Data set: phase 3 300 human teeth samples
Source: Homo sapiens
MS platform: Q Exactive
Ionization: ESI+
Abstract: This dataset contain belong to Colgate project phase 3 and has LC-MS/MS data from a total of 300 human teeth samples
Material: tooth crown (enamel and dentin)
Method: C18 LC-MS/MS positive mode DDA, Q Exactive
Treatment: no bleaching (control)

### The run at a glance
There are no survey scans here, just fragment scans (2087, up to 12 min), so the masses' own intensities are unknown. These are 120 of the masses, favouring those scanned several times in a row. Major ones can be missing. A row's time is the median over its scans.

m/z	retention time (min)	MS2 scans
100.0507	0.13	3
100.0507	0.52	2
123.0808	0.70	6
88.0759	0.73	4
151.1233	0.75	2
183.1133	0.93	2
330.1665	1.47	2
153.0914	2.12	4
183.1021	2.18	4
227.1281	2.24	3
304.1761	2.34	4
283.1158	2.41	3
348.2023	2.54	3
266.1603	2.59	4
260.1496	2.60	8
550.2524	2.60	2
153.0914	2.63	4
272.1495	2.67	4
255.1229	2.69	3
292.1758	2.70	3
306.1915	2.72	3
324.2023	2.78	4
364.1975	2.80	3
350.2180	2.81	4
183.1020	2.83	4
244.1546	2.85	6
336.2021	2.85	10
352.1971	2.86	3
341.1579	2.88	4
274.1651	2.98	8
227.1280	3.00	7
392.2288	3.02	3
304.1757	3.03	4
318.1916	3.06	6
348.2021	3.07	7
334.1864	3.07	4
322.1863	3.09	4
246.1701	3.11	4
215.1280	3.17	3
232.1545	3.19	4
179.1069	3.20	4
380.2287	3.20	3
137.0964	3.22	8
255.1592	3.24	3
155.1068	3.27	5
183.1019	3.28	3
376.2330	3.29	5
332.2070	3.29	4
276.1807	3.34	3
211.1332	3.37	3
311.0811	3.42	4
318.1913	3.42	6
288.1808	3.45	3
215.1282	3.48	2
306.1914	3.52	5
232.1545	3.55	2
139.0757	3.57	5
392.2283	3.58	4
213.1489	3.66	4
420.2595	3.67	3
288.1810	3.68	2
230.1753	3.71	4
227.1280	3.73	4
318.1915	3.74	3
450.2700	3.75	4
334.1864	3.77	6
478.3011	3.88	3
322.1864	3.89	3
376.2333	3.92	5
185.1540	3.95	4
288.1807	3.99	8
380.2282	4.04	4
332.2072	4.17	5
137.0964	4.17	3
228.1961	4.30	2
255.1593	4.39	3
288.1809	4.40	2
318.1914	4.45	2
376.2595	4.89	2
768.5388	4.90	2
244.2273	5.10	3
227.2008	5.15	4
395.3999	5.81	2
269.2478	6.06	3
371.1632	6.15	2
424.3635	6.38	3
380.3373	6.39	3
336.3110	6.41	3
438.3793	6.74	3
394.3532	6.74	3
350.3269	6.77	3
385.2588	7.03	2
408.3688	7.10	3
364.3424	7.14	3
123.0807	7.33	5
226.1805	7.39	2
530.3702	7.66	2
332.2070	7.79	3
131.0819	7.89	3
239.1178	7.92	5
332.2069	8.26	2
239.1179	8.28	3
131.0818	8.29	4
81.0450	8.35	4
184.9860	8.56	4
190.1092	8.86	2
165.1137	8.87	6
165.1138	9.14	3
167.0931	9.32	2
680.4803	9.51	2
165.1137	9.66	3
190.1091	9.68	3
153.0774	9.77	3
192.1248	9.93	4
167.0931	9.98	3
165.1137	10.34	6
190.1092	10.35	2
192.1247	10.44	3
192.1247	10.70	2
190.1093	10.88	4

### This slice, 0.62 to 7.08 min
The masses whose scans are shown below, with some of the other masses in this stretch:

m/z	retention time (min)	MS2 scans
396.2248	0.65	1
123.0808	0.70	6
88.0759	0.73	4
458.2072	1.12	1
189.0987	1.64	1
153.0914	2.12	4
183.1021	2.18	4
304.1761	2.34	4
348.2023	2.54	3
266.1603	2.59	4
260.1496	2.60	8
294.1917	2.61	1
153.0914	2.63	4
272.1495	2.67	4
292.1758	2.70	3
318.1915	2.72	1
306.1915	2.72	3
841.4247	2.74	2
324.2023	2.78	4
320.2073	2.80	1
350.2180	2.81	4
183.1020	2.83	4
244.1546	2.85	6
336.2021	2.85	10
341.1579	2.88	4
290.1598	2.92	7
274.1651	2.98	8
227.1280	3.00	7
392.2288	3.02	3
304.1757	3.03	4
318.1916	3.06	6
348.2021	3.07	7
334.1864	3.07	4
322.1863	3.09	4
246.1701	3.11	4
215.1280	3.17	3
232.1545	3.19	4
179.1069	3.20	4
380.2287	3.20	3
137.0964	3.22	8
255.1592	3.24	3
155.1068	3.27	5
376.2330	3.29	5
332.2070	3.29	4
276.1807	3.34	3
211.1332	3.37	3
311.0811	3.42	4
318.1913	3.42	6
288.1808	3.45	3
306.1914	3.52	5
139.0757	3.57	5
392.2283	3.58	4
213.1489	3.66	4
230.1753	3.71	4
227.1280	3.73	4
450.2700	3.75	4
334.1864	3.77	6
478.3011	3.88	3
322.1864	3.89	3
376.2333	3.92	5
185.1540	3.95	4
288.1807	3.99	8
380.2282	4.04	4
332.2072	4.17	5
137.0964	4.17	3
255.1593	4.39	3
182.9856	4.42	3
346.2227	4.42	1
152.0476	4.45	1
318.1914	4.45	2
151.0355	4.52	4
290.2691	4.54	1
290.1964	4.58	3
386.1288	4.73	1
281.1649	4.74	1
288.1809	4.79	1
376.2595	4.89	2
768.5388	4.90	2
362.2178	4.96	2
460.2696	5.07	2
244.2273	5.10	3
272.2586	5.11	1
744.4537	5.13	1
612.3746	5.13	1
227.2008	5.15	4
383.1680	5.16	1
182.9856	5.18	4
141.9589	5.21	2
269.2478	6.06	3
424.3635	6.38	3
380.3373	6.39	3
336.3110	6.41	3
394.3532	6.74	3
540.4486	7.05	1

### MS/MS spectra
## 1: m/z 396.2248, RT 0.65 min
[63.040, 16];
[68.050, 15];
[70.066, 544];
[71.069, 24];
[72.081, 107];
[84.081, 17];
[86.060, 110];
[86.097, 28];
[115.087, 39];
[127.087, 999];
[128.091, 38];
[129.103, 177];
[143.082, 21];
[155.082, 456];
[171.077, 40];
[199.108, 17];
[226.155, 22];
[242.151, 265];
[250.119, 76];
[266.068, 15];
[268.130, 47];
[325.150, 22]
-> Ion C18H30N5O5+, likely [M+H]+ of C18H29N5O5; structure open. Likely class: Carboxylic acids and derivatives.
Structure candidates for C18H29N5O5 [M+H]+, most likely first:
- NCC(=O)N1CCCC1C(=O)N1CC(O)CC1C(=O)NCC(=O)N1CCCC1 (in silico): 15%
- not listed: 85%
Fragment ions:
- 70.066: C4H8N+
- 72.081: C4H10N+
- 86.060: C4H8NO+
- 127.087: C6H11N2O+
- 129.103: C6H13N2O+
- 155.082: C7H11N2O2+
- 171.077: C7H11N2O3+
- 242.151: C11H20N3O3+
- 250.119: C12H16N3O3+
- 268.130: C12H18N3O4+

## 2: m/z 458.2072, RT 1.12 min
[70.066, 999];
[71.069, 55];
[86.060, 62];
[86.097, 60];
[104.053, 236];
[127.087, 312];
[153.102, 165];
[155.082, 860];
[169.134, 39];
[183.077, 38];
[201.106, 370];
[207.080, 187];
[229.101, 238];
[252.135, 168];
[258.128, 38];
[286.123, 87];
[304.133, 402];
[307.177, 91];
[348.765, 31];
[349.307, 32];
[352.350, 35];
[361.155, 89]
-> Ion C19H32N5O6S+, likely [M+H]+ of C19H31N5O6S; structure open. Likely class: Polypeptides.
Structure candidates for C19H31N5O6S [M+H]+, most likely first:
- CSCCC(NC(=O)C1CCCN1C(=O)CNC(=O)C1CCCN1)C(=O)NCC(=O)O (in silico): 9%
- CSCCC(NC(=O)C1CCCN1C(=O)C1CCCN1C(=O)CN)C(=O)NCC(=O)O (in silico): 4%
- not listed: 87%
Fragment ions:
- 70.066: C4H8N+
- 86.060: C4H8NO+
- 86.097: C5H12N+
- 104.053: C4H10NS+
- 127.087: C6H11N2O+
- 153.102: C8H13N2O+
- 155.082: C7H11N2O2+
- 201.106: C9H17N2OS+
- 229.101: C10H17N2O2S+
- 252.135: C12H18N3O3+
- 286.123: C12H20N3O3S+
- 304.133: C12H22N3O4S+
- 307.177: C15H23N4O3+
- 361.155: C14H25N4O5S+

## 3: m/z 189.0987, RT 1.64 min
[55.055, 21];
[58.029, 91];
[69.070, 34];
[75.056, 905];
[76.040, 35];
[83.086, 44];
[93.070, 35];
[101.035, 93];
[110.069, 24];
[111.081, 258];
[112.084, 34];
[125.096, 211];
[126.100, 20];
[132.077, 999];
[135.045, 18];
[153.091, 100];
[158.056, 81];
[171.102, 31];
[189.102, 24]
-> Ion C6H13N4O3+, likely [M+H]+ of C6H12N4O3; structure open.
Structure candidates for C6H12N4O3 [M+H]+, most likely first:
- CNC(=O)N=C(NC(=O)NC)OC (in silico): 8%
- 1,3-dimethyl-1-(methylcarbamoylcarbamoyl)urea, CNC(=O)NC(=O)N(C)C(=O)NC: 3%
- CNC(=O)N(C(=O)NC)C(=O)NC (in silico): 3%
- not listed: 86%
Fragment ions:
- 58.029: C2H4NO+
- 75.056: C2H7N2O+
- 101.035: C3H5N2O2+
- 132.077: C4H10N3O2+
- 158.056: C5H8N3O3+

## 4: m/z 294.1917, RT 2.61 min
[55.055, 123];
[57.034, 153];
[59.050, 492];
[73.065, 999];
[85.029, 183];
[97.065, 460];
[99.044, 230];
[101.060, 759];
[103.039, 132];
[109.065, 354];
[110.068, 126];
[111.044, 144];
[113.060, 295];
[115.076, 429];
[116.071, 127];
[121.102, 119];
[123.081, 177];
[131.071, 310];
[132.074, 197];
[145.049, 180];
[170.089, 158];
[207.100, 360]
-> Best ion formula, uncertain: C13H28NO6+.
Fragment ions:
- 55.055: C4H7+
- 57.034: C3H5O+
- 59.050: C3H7O+
- 73.065: C4H9O+
- 85.029: C4H5O2+
- 97.065: C6H9O+
- 99.044: C5H7O2+
- 101.060: C5H9O2+
- 103.039: C4H7O3+
- 109.065: C7H9O+
- 111.044: C6H7O2+
- 113.060: C6H9O2+
- 115.076: C6H11O2+
- 121.102: C9H13+
- 131.071: C6H11O3+
- 145.049: C6H9O4+

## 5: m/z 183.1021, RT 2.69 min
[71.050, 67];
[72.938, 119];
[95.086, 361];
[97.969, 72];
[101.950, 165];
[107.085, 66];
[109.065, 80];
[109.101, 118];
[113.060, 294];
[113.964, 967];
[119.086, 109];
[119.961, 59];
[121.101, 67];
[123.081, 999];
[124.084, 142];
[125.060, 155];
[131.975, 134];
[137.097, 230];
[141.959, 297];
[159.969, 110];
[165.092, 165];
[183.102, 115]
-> Ion C10H15O3+, likely [M+H]+ of C10H14O3; structure open.
Fragment ions:
- 71.050: C4H7O+
- 95.086: C7H11+
- 107.085: C8H11+
- 109.065: C7H9O+
- 109.101: C8H13+
- 113.060: C6H9O2+
- 119.086: C9H11+
- 121.101: C9H13+
- 125.060: C7H9O2+
- 137.097: C9H13O+
- 165.092: C10H13O2+
- 183.102: C10H15O3+ precursor

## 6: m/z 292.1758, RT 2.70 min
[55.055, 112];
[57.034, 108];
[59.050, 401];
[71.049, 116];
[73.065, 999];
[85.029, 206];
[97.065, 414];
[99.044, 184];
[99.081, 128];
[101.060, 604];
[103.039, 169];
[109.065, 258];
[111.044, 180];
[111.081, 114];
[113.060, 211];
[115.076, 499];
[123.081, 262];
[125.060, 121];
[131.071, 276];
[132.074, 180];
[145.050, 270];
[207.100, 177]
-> Ion C13H26NO6+, likely [M+NH4]+ of C13H22O6; structure open.
Fragment ions:
- 55.055: C4H7+
- 57.034: C3H5O+
- 59.050: C3H7O+
- 71.049: C4H7O+
- 73.065: C4H9O+
- 85.029: C4H5O2+
- 97.065: C6H9O+
- 99.044: C5H7O2+
- 99.081: C6H11O+
- 101.060: C5H9O2+
- 103.039: C4H7O3+
- 109.065: C7H9O+
- 111.044: C6H7O2+
- 111.081: C7H11O+
- 113.060: C6H9O2+
- 115.076: C6H11O2+
- 125.060: C7H9O2+
- 131.071: C6H11O3+
- 145.050: C6H9O4+

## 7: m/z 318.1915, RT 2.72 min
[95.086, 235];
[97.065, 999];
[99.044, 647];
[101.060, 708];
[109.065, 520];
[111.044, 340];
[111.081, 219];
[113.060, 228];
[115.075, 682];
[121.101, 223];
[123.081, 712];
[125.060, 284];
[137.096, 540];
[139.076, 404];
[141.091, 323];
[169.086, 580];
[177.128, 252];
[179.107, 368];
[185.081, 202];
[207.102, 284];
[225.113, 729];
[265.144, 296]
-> Ion C15H28NO6+, likely [M+NH4]+ of C15H24O6; structure open. This scan alone may not settle the call.
Fragment ions:
- 95.086: C7H11+
- 97.065: C6H9O+
- 99.044: C5H7O2+
- 101.060: C5H9O2+
- 109.065: C7H9O+
- 111.044: C6H7O2+
- 111.081: C7H11O+
- 113.060: C6H9O2+
- 115.075: C6H11O2+
- 121.101: C9H13+
- 125.060: C7H9O2+
- 137.096: C9H13O+
- 139.076: C8H11O2+
- 141.091: C8H13O2+
- 169.086: C9H13O3+
- 177.128: C12H17O+
- 185.081: C9H13O4+
- 207.102: C12H15O3+
- 225.113: C12H17O4+
- 265.144: C15H21O4+

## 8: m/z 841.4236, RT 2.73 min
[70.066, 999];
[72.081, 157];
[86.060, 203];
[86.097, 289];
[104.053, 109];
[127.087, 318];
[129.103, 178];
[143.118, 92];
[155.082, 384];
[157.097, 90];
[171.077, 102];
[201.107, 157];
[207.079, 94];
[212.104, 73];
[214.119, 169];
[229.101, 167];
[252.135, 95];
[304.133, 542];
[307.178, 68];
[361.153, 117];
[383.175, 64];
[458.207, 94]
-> Low-mass fragments fit 171.077 C7H11N2O3+, 157.097 C7H13N2O2+, 155.082 C7H11N2O2+, 143.118 C7H15N2O+, 129.103 C6H13N2O+, 127.087 C6H11N2O+, 86.097 C5H12N+, 86.060 C4H8NO+, 72.081 C4H10N+, 70.066 C4H8N+. Commonly read as 86.097 (leucine or isoleucine immonium), 70.066 (proline immonium), though other structures fit.

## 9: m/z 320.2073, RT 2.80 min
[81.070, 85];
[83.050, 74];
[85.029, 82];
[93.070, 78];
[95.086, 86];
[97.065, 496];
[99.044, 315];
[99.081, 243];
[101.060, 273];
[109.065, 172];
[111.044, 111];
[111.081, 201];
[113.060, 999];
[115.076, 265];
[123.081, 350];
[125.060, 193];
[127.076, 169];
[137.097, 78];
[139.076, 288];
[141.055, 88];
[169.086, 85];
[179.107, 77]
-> Ion C15H30NO6+, likely [M+NH4]+ of C15H26O6; structure open.
Fragment ions:
- 81.070: C6H9+
- 83.050: C5H7O+
- 85.029: C4H5O2+
- 93.070: C7H9+
- 95.086: C7H11+
- 97.065: C6H9O+
- 99.044: C5H7O2+
- 99.081: C6H11O+
- 101.060: C5H9O2+
- 109.065: C7H9O+
- 111.044: C6H7O2+
- 111.081: C7H11O+
- 113.060: C6H9O2+
- 115.076: C6H11O2+
- 125.060: C7H9O2+
- 127.076: C7H11O2+
- 137.097: C9H13O+
- 139.076: C8H11O2+
- 141.055: C7H9O3+
- 169.086: C9H13O3+

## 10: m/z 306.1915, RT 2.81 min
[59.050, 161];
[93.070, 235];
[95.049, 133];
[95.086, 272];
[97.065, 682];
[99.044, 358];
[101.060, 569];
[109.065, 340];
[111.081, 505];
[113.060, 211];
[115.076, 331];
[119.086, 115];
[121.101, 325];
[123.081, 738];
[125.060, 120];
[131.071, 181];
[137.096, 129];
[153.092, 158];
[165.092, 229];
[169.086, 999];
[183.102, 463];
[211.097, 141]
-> The ion is C14H28NO6+. Another ion of the same compound would help confirm this.
Fragment ions:
- 59.050: C3H7O+
- 93.070: C7H9+
- 95.049: C6H7O+
- 95.086: C7H11+
- 97.065: C6H9O+
- 99.044: C5H7O2+
- 101.060: C5H9O2+
- 109.065: C7H9O+
- 111.081: C7H11O+
- 113.060: C6H9O2+
- 115.076: C6H11O2+
- 119.086: C9H11+
- 121.101: C9H13+
- 125.060: C7H9O2+
- 131.071: C6H11O3+
- 137.096: C9H13O+
- 153.092: C9H13O2+
- 165.092: C10H13O2+
- 211.097: C11H15O4+

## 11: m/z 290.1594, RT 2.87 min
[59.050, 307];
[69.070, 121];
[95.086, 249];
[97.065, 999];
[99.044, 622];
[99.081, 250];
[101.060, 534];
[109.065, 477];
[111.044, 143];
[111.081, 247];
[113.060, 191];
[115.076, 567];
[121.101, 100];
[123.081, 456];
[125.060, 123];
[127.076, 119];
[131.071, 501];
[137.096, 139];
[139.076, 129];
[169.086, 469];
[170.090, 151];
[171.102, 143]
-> Ion C13H24NO6+, likely [M+NH4]+ of C13H20O6; structure open.
Fragment ions:
- 59.050: C3H7O+
- 69.070: C5H9+
- 95.086: C7H11+
- 97.065: C6H9O+
- 99.044: C5H7O2+
- 99.081: C6H11O+
- 101.060: C5H9O2+
- 109.065: C7H9O+
- 111.044: C6H7O2+
- 111.081: C7H11O+
- 113.060: C6H9O2+
- 115.076: C6H11O2+
- 121.101: C9H13+
- 125.060: C7H9O2+
- 127.076: C7H11O2+
- 131.071: C6H11O3+
- 137.096: C9H13O+
- 139.076: C8H11O2+
- 169.086: C9H13O3+
- 171.102: C9H15O3+

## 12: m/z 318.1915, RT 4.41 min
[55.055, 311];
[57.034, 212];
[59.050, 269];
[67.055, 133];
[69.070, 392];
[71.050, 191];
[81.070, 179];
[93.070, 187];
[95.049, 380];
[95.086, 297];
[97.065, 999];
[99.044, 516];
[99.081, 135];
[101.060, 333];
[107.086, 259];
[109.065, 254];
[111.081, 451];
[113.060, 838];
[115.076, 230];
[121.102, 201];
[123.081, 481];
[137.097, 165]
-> Ion C15H28NO6+, likely [M+NH4]+ of C15H24O6; structure open.
Fragment ions:
- 55.055: C4H7+
- 57.034: C3H5O+
- 59.050: C3H7O+
- 67.055: C5H7+
- 69.070: C5H9+
- 71.050: C4H7O+
- 81.070: C6H9+
- 93.070: C7H9+
- 95.049: C6H7O+
- 95.086: C7H11+
- 97.065: C6H9O+
- 99.044: C5H7O2+
- 99.081: C6H11O+
- 101.060: C5H9O2+
- 107.086: C8H11+
- 109.065: C7H9O+
- 111.081: C7H11O+
- 113.060: C6H9O2+
- 115.076: C6H11O2+
- 121.102: C9H13+
- 137.097: C9H13O+

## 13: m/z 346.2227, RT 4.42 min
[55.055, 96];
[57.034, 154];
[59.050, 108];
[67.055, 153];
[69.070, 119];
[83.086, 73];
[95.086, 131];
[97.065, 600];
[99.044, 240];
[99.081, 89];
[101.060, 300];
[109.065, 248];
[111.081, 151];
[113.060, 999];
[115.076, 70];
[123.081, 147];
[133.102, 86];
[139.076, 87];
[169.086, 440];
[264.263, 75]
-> Ion C17H32NO6+, likely [M+NH4]+ of C17H28O6; structure open.
Fragment ions:
- 55.055: C4H7+
- 57.034: C3H5O+
- 59.050: C3H7O+
- 67.055: C5H7+
- 69.070: C5H9+
- 83.086: C6H11+
- 95.086: C7H11+
- 97.065: C6H9O+
- 99.044: C5H7O2+
- 99.081: C6H11O+
- 101.060: C5H9O2+
- 109.065: C7H9O+
- 111.081: C7H11O+
- 113.060: C6H9O2+
- 115.076: C6H11O2+
- 133.102: C10H13+
- 139.076: C8H11O2+
- 169.086: C9H13O3+

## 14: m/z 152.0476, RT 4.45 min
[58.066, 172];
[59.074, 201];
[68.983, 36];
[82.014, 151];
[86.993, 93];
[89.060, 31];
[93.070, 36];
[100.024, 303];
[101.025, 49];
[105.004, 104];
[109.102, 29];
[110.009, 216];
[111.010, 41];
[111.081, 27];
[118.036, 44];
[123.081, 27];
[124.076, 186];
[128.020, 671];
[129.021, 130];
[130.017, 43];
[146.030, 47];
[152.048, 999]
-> Low-mass fragments fit 58.066 C3H8N+.

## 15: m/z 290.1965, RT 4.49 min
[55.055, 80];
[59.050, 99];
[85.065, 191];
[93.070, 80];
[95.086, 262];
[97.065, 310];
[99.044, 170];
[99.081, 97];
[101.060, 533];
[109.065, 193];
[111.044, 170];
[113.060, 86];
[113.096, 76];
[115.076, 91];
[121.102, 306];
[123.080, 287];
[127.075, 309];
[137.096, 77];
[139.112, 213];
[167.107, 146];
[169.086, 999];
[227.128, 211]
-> Ion C14H28NO5+, likely [M+NH4]+ of C14H24O5; structure open.
Fragment ions:
- 55.055: C4H7+
- 59.050: C3H7O+
- 85.065: C5H9O+
- 93.070: C7H9+
- 95.086: C7H11+
- 97.065: C6H9O+
- 99.044: C5H7O2+
- 99.081: C6H11O+
- 101.060: C5H9O2+
- 109.065: C7H9O+
- 111.044: C6H7O2+
- 113.060: C6H9O2+
- 113.096: C7H13O+
- 115.076: C6H11O2+
- 121.102: C9H13+
- 127.075: C7H11O2+
- 137.096: C9H13O+
- 139.112: C9H15O+
- 227.128: C12H19O4+

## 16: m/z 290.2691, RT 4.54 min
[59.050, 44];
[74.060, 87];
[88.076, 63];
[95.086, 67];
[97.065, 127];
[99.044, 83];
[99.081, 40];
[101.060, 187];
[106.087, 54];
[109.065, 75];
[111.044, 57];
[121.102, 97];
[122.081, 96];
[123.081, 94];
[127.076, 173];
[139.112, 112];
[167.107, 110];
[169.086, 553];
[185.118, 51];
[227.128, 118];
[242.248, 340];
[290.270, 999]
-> Ion C16H36NO3+, likely [M+H]+ of C16H35NO3; structure open.
Structure candidates for C16H35NO3 [M+H]+, most likely first:
- N,N-bis(2-hydroxyethyl)dodecan-1-amine oxide, CCCCCCCCCCCC[N+]([O-])(CCO)CCO: 21%
- not listed: 79%
Fragment ions:
- 59.050: C3H7O+
- 74.060: C3H8NO+
- 88.076: C4H10NO+
- 95.086: C7H11+
- 97.065: C6H9O+
- 99.044: C5H7O2+
- 99.081: C6H11O+
- 101.060: C5H9O2+
- 106.087: C4H12NO2+
- 109.065: C7H9O+
- 121.102: C9H13+
- 122.081: C4H12NO3+
- 127.076: C7H11O2+
- 139.112: C9H15O+
- 242.248: C15H32NO+
- 290.270: C16H36NO3+ precursor

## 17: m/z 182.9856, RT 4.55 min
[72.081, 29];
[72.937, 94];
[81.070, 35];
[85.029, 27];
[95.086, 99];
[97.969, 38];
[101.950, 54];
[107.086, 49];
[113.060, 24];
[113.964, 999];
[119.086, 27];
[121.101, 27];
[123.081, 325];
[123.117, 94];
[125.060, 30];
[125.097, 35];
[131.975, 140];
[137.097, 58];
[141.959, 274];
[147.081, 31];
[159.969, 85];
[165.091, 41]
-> Reads as inorganic or metal-containing ion.

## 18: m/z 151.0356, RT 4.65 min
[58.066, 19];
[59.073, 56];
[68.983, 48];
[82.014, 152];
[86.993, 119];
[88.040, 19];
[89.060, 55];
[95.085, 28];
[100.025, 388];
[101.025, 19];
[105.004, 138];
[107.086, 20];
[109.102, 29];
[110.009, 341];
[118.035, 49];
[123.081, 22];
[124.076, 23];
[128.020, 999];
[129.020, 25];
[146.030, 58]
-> Probably not a sample metabolite as such: magnesium adduct ion, MgC5H7N2O2+.

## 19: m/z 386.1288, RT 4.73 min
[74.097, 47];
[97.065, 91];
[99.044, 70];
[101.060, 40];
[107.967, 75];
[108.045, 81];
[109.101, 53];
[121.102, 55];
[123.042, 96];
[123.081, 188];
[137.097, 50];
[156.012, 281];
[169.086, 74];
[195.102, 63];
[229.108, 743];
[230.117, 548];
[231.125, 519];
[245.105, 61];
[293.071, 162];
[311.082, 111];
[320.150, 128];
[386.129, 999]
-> Ion C18H20N5O3S+, likely [M+H]+ of C18H19N5O3S; structure open.
Structure candidates for C18H19N5O3S [M+H]+, most likely first:
- Nc1ccc(S(=O)(=O)Nc2nc3ccccc3nc2N2CCOCC2)cc1: 17%
- not listed: 83%
Fragment ions:
- 74.097: C4H12N+
- 97.065: C6H9O+
- 99.044: C5H7O2+
- 101.060: C5H9O2+
- 108.045: C6H6NO+
- 109.101: C8H13+
- 121.102: C9H13+
- 137.097: C9H13O+
- 156.012: C6H6NO2S+
- 169.086: C9H13O3+
- 195.102: C11H15O3+
- 229.108: C12H13N4O+
- 230.117: C12H14N4O+•
- 231.125: C12H15N4O+
- 245.105: C12H13N4O2+
- 293.071: C12H13N4O3S+
- 320.150: C18H18N5O+
- 386.129: C18H20N5O3S+ precursor

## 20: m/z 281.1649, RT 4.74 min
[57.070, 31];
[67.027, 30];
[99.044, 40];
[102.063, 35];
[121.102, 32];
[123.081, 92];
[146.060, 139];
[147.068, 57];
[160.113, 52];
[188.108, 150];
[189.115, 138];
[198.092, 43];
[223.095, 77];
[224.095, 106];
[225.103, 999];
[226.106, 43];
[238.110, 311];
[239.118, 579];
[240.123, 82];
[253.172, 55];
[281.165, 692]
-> Best ion formula, uncertain: C18H21N2O+.
Fragment ions:
- 146.060: C9H8NO+
- 160.113: C11H14N+
- 188.108: C12H14NO+
- 189.115: C12H15NO+•
- 198.092: C13H12NO+
- 224.095: C14H12N2O+•
- 225.103: C14H13N2O+
- 238.110: C15H14N2O+•
- 239.118: C15H15N2O+
- 281.165: C18H21N2O+ precursor

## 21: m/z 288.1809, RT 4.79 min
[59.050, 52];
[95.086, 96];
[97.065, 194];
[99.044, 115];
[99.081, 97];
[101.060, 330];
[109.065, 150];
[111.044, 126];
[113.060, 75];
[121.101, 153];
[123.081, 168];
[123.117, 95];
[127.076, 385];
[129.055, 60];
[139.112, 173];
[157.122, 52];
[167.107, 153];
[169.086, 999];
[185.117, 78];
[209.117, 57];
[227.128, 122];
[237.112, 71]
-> Ion C14H26NO5+, likely [M+NH4]+ of C14H22O5; structure open.
Fragment ions:
- 59.050: C3H7O+
- 95.086: C7H11+
- 97.065: C6H9O+
- 99.044: C5H7O2+
- 99.081: C6H11O+
- 101.060: C5H9O2+
- 109.065: C7H9O+
- 111.044: C6H7O2+
- 113.060: C6H9O2+
- 121.101: C9H13+
- 123.117: C9H15+
- 127.076: C7H11O2+
- 129.055: C6H9O3+
- 139.112: C9H15O+
- 167.107: C10H15O2+
- 169.086: C9H13O3+
- 185.117: C10H17O3+
- 209.117: C12H17O3+
- 227.128: C12H19O4+

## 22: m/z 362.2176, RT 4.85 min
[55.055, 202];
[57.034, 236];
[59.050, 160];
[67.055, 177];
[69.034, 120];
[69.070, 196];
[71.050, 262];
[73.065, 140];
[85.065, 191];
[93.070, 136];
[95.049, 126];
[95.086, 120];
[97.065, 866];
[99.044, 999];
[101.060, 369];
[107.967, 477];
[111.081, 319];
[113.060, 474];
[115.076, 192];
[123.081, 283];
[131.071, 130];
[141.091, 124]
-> Best ion formula, uncertain: C17H32NO7+.
Fragment ions:
- 55.055: C4H7+
- 57.034: C3H5O+
- 59.050: C3H7O+
- 67.055: C5H7+
- 69.034: C4H5O+
- 69.070: C5H9+
- 71.050: C4H7O+
- 73.065: C4H9O+
- 85.065: C5H9O+
- 93.070: C7H9+
- 95.049: C6H7O+
- 95.086: C7H11+
- 97.065: C6H9O+
- 99.044: C5H7O2+
- 101.060: C5H9O2+
- 111.081: C7H11O+
- 113.060: C6H9O2+
- 115.076: C6H11O2+
- 131.071: C6H11O3+
- 141.091: C8H13O2+

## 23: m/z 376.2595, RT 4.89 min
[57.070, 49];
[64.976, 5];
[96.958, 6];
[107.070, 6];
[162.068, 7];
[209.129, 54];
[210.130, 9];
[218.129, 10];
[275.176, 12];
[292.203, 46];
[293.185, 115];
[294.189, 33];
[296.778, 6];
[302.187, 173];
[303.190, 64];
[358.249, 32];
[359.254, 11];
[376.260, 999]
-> [M+H]+ of C21H33N3O3, probably CC(C)(C)C(=O)Nc1cc(NC(=O)C(C)(C)C)cc(NC(=O)C(C)(C)C)c1. Likely class: Benzene and substituted derivatives.
Structure candidates for C21H33N3O3 [M+H]+, most likely first:
- CC(C)(C)C(=O)Nc1cc(NC(=O)C(C)(C)C)cc(NC(=O)C(C)(C)C)c1: 76%
- not listed: 24%
Fragment ions:
- 57.070: C4H9+ from *C(C)(C)C
- 209.129: C11H17N2O2+
- 218.129: C12H16N3O+
- 275.176: C16H23N2O2+ from *c1cc(NC(=O)C(C)(C)C)cc(NC(=O)C(C)(C)C)c1
- 292.203: C16H26N3O2+ from *Nc1cc(NC(=O)C(C)(C)C)cc(NC(=O)C(C)(C)C)c1
- 302.187: C17H24N3O2+
- 358.249: C21H32N3O2+
- 376.260: C21H34N3O3+ precursor

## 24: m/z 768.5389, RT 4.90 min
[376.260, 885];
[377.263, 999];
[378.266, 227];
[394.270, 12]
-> Comes out with scan 23, and together they fit one molecule, C21H33N3O3, as [M+H]+ there and [2M+NH4]+ here. [2M+NH4]+ of C21H33N3O3, probably CC(C)(C)C(=O)Nc1cc(NC(=O)C(C)(C)C)cc(NC(=O)C(C)(C)C)c1. Another ion of the same compound would help confirm this.
Fragment ions:
- 376.260: C21H34N3O3+

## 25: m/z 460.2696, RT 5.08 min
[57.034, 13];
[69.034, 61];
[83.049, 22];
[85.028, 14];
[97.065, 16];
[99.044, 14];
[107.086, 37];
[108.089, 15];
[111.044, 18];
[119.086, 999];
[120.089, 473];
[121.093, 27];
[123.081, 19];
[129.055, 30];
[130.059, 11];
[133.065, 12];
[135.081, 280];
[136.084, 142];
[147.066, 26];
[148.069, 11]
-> Low-mass fragments fit 135.081 C9H11O+, 119.086 C9H11+, 69.034 C4H5O+. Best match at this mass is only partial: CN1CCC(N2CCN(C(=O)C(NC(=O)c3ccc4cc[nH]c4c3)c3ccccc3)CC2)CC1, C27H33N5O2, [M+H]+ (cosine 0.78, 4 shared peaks).

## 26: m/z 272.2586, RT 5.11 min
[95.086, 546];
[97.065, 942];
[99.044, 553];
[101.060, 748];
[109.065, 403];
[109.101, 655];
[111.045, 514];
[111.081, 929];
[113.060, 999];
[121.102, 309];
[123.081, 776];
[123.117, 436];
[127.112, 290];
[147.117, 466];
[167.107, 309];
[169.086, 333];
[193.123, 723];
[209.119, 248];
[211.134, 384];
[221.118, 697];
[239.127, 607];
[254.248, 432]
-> Ion C16H34NO2+, likely [M+H]+ of C16H33NO2; structure open. This scan alone may not settle the call.
Structure candidates for C16H33NO2 [M+H]+, most likely first:
- 2-(Dodecyldimethylammonio)acetate, CCCCCCCCCCCC[N+](C)(C)CC(=O)[O-]: 14%
- dodecyl 3-aminobutanoate, CCCCCCCCCCCCOC(=O)CC(C)N: 4%
- not listed: 82%
Fragment ions:
- 95.086: C7H11+
- 97.065: C6H9O+
- 99.044: C5H7O2+
- 101.060: C5H9O2+
- 109.065: C7H9O+
- 109.101: C8H13+
- 111.081: C7H11O+
- 113.060: C6H9O2+
- 121.102: C9H13+
- 123.117: C9H15+
- 127.112: C8H15O+
- 147.117: C11H15+
- 254.248: C16H32NO+

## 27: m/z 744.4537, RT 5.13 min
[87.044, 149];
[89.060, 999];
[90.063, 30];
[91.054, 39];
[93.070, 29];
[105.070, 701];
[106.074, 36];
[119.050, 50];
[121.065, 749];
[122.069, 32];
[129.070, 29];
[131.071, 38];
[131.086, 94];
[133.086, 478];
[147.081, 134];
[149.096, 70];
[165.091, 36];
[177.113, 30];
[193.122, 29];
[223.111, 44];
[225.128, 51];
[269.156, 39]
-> Ion C38H66NO13+, likely [M+NH4]+ of C38H62O13; structure open.
Fragment ions:
- 87.044: C4H7O2+
- 89.060: C4H9O2+
- 105.070: C8H9+
- 119.050: C8H7O+
- 121.065: C8H9O+
- 131.086: C10H11+
- 133.086: C6H13O3+
- 147.081: C10H11O+
- 149.096: C10H13O+
- 225.128: C16H17O+

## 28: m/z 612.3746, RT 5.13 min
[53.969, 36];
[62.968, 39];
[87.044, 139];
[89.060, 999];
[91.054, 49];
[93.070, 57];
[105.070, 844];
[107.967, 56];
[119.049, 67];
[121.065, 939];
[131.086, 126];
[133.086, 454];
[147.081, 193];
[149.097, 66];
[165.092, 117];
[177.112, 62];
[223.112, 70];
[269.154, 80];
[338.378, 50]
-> Ion C32H54NO10+, likely [M+NH4]+ of C32H50O10; structure open.
Structure candidates for C32H50O10 [M+NH4]+, most likely first:
- CC(c1ccccc1)c1ccc(OCCOCCOCCOCCOCCOCCOCCOCCOCCO)cc1 (in silico): 9%
- OCCOCCOCCOCCOCCOCCOCCOCCOCCOc1ccccc1CCc1ccccc1 (in silico): 3%
- not listed: 88%
Fragment ions:
- 87.044: C4H7O2+
- 89.060: C4H9O2+
- 91.054: C7H7+
- 93.070: C7H9+
- 105.070: C8H9+
- 119.049: C8H7O+
- 121.065: C8H9O+
- 131.086: C10H11+
- 133.086: C6H13O3+
- 147.081: C10H11O+
- 149.097: C10H13O+
- 165.092: C10H13O2+
- 177.112: C8H17O4+
- 223.112: C16H15O+
- 269.154: C18H21O2+
- 338.378: C23H48N+

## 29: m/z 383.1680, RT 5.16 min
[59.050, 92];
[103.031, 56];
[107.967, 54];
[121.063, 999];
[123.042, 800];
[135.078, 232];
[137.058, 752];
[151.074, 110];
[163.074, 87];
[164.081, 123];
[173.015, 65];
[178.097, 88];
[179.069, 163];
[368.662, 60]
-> Ion C17H28NaO8+, likely [M+Na]+ of C17H28O8; structure open. This scan alone may not settle the call.
Fragment ions:
- 59.050: C3H7O+
- 121.063: C6H10NaO+
- 123.042: C5H8NaO2+
- 135.078: C7H12NaO+
- 137.058: C6H10NaO2+
- 151.074: C7H12NaO2+
- 163.074: C8H12NaO2+
- 179.069: C8H12NaO3+

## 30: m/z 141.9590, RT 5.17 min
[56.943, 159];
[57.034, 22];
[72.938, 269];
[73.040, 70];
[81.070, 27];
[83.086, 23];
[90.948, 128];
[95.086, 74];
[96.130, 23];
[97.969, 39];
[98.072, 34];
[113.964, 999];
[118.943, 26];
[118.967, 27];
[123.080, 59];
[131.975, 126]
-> Probably not a sample metabolite as such: iron adduct ion, FeC3H4NO2+.

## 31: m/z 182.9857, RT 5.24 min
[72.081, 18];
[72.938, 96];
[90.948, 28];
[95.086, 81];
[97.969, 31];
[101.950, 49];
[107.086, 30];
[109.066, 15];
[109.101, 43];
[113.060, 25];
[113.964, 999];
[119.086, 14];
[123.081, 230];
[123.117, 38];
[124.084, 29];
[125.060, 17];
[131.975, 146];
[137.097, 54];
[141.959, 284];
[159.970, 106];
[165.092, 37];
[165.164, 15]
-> Probably not a sample metabolite as such: iron adduct ion, FeC5H7N2O2+.

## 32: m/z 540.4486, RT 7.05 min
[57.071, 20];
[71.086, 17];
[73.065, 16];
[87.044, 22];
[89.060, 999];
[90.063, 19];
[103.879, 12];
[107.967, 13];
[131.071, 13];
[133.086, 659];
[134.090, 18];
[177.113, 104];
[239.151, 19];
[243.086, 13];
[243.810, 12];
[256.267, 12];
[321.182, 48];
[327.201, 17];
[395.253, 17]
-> Ion C28H62NO8+, likely [M+NH4]+ of C28H58O8; structure open. Likely class: Organooxygen compounds.
Structure candidates for C28H58O8 [M+NH4]+, most likely first:
- CCCCCCCCCCCCCCOCCOCCOCCOCCOCCOCCOCCO: 38%
- CCCCCCCCCCCCC(C)OCCOCCOCCOCCOCCOCCOCCO (in silico): 8%
- not listed: 54%

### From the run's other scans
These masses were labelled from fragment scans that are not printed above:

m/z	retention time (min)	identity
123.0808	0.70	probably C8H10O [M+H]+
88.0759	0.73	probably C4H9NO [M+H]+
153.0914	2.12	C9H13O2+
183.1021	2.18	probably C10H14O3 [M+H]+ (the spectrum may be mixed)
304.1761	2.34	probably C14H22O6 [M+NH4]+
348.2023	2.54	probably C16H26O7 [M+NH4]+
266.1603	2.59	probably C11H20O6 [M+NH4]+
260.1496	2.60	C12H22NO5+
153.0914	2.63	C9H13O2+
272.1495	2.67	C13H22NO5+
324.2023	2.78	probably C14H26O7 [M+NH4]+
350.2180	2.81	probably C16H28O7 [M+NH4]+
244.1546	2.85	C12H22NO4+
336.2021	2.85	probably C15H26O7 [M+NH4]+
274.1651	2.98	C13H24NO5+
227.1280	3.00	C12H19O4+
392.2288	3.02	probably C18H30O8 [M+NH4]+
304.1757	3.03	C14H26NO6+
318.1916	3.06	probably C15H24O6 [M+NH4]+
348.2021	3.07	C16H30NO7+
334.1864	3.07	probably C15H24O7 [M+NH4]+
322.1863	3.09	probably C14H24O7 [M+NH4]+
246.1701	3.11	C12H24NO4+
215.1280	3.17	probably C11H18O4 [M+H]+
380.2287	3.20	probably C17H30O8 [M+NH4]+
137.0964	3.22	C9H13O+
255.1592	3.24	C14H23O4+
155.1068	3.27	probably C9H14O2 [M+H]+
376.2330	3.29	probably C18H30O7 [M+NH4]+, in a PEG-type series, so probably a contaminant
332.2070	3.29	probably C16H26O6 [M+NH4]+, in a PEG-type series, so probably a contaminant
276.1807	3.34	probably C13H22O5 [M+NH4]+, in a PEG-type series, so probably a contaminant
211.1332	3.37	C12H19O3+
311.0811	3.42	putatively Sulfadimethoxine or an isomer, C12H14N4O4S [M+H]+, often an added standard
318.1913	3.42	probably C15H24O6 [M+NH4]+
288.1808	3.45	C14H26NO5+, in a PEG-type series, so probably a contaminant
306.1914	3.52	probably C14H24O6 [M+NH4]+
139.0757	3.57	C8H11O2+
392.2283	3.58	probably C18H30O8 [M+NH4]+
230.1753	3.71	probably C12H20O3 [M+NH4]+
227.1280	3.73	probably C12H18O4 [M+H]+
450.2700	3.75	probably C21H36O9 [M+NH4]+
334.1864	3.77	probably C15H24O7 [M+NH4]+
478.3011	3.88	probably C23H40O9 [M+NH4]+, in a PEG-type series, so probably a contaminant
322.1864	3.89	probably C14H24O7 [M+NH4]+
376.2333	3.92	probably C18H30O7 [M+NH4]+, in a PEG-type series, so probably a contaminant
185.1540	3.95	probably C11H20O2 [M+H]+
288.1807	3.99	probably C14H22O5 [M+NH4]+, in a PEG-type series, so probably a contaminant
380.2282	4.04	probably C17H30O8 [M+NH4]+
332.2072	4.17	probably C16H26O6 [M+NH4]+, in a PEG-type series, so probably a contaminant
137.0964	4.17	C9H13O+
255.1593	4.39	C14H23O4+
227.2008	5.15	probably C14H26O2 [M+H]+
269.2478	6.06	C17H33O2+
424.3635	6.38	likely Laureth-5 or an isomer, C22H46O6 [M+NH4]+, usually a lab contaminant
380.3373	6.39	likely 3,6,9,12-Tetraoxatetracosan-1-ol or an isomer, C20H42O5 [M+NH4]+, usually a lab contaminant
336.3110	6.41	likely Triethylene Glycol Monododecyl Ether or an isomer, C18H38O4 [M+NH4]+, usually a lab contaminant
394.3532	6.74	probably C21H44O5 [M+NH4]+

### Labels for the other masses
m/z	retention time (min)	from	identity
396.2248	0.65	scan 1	probably C18H29N5O5 [M+H]+
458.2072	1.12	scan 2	probably C19H31N5O6S [M+H]+
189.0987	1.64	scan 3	probably C6H12N4O3 [M+H]+
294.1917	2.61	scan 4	tentatively C13H28NO6+
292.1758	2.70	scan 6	probably C13H22O6 [M+NH4]+
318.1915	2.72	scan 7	probably C15H24O6 [M+NH4]+
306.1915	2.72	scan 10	probably C14H28NO6+
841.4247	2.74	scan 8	not assigned
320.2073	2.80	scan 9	probably C15H26O6 [M+NH4]+
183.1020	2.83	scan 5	probably C10H14O3 [M+H]+
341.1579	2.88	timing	probably [M+Na]+ of the molecule that gives 336.2021 (C15H26O7)
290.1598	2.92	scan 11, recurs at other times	probably C13H20O6 [M+NH4]+ (perhaps background, or a peak's tail)
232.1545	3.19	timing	probably [M+NH4]+ of the molecule that gives 215.1280 (C11H18O4)
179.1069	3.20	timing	probably [M+H-2H2O]+ of the molecule that gives 215.1280 (C11H18O4)
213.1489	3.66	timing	probably [M+H]+ of the molecule that gives 230.1753 (C12H20O3)
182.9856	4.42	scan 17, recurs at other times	probably an inorganic or metal-containing ion (perhaps background, or a peak's tail)
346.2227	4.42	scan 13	probably C17H28O6 [M+NH4]+
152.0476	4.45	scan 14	not assigned
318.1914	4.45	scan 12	probably C15H24O6 [M+NH4]+
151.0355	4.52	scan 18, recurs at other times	probably a magnesium adduct ion (perhaps background, or a peak's tail)
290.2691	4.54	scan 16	probably C16H35NO3 [M+H]+
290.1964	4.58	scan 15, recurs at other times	probably C14H24O5 [M+NH4]+ (perhaps background, or a peak's tail)
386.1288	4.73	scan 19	probably C18H19N5O3S [M+H]+
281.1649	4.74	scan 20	tentatively C18H21N2O+
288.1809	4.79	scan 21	probably C14H22O5 [M+NH4]+
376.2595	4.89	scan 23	likely CC(C)(C)C(=O)Nc1cc(NC(=O)C(C)(C)C)cc(NC(=O)C(C)(C)C)c1, C21H33N3O3 [M+H]+, usually a lab contaminant
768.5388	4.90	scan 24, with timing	probably [2M+NH4]+ of the molecule that gives 376.2595 (C21H33N3O3), usually a lab contaminant
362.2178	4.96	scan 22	tentatively C17H32NO7+
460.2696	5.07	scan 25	not assigned
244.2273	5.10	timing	probably [M+NH4]+ of the molecule that gives 227.2008 (C14H26O2)
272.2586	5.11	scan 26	probably C16H33NO2 [M+H]+
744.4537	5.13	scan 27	probably C38H62O13 [M+NH4]+
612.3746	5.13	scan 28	probably C32H50O10 [M+NH4]+
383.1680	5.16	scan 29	probably C17H28O8 [M+Na]+
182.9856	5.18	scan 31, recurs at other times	probably an iron adduct ion (perhaps background, or a peak's tail)
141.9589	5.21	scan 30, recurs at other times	probably an iron adduct ion (perhaps background, or a peak's tail)
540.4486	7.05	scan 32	probably C28H58O8 [M+NH4]+, in a PEG-type series, so probably a contaminant

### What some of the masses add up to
- At 2.85 min, 2 masses probably come from one molecule, C15H26O7: 336.2021 [M+NH4]+ and 341.1579 [M+Na]+.
- At 3.17 min, 3 masses probably come from one molecule, C11H18O4: 215.1280 [M+H]+, 232.1545 [M+NH4]+ and 179.1069 [M+H-2H2O]+.
- At 3.71 min, 2 masses probably come from one molecule, C12H20O3: 230.1753 [M+NH4]+ and 213.1489 [M+H]+.
- At 4.89 min, 2 masses probably come from one molecule, likely CC(C)(C)C(=O)Nc1cc(NC(=O)C(C)(C)C)cc(NC(=O)C(C)(C)C)c1 (C21H33N3O3), usually a lab contaminant: 376.2595 [M+H]+ and 768.5388 [2M+NH4]+.
- At 5.15 min, 2 masses probably come from one molecule, C14H26O2: 227.2008 [M+H]+ and 244.2273 [M+NH4]+.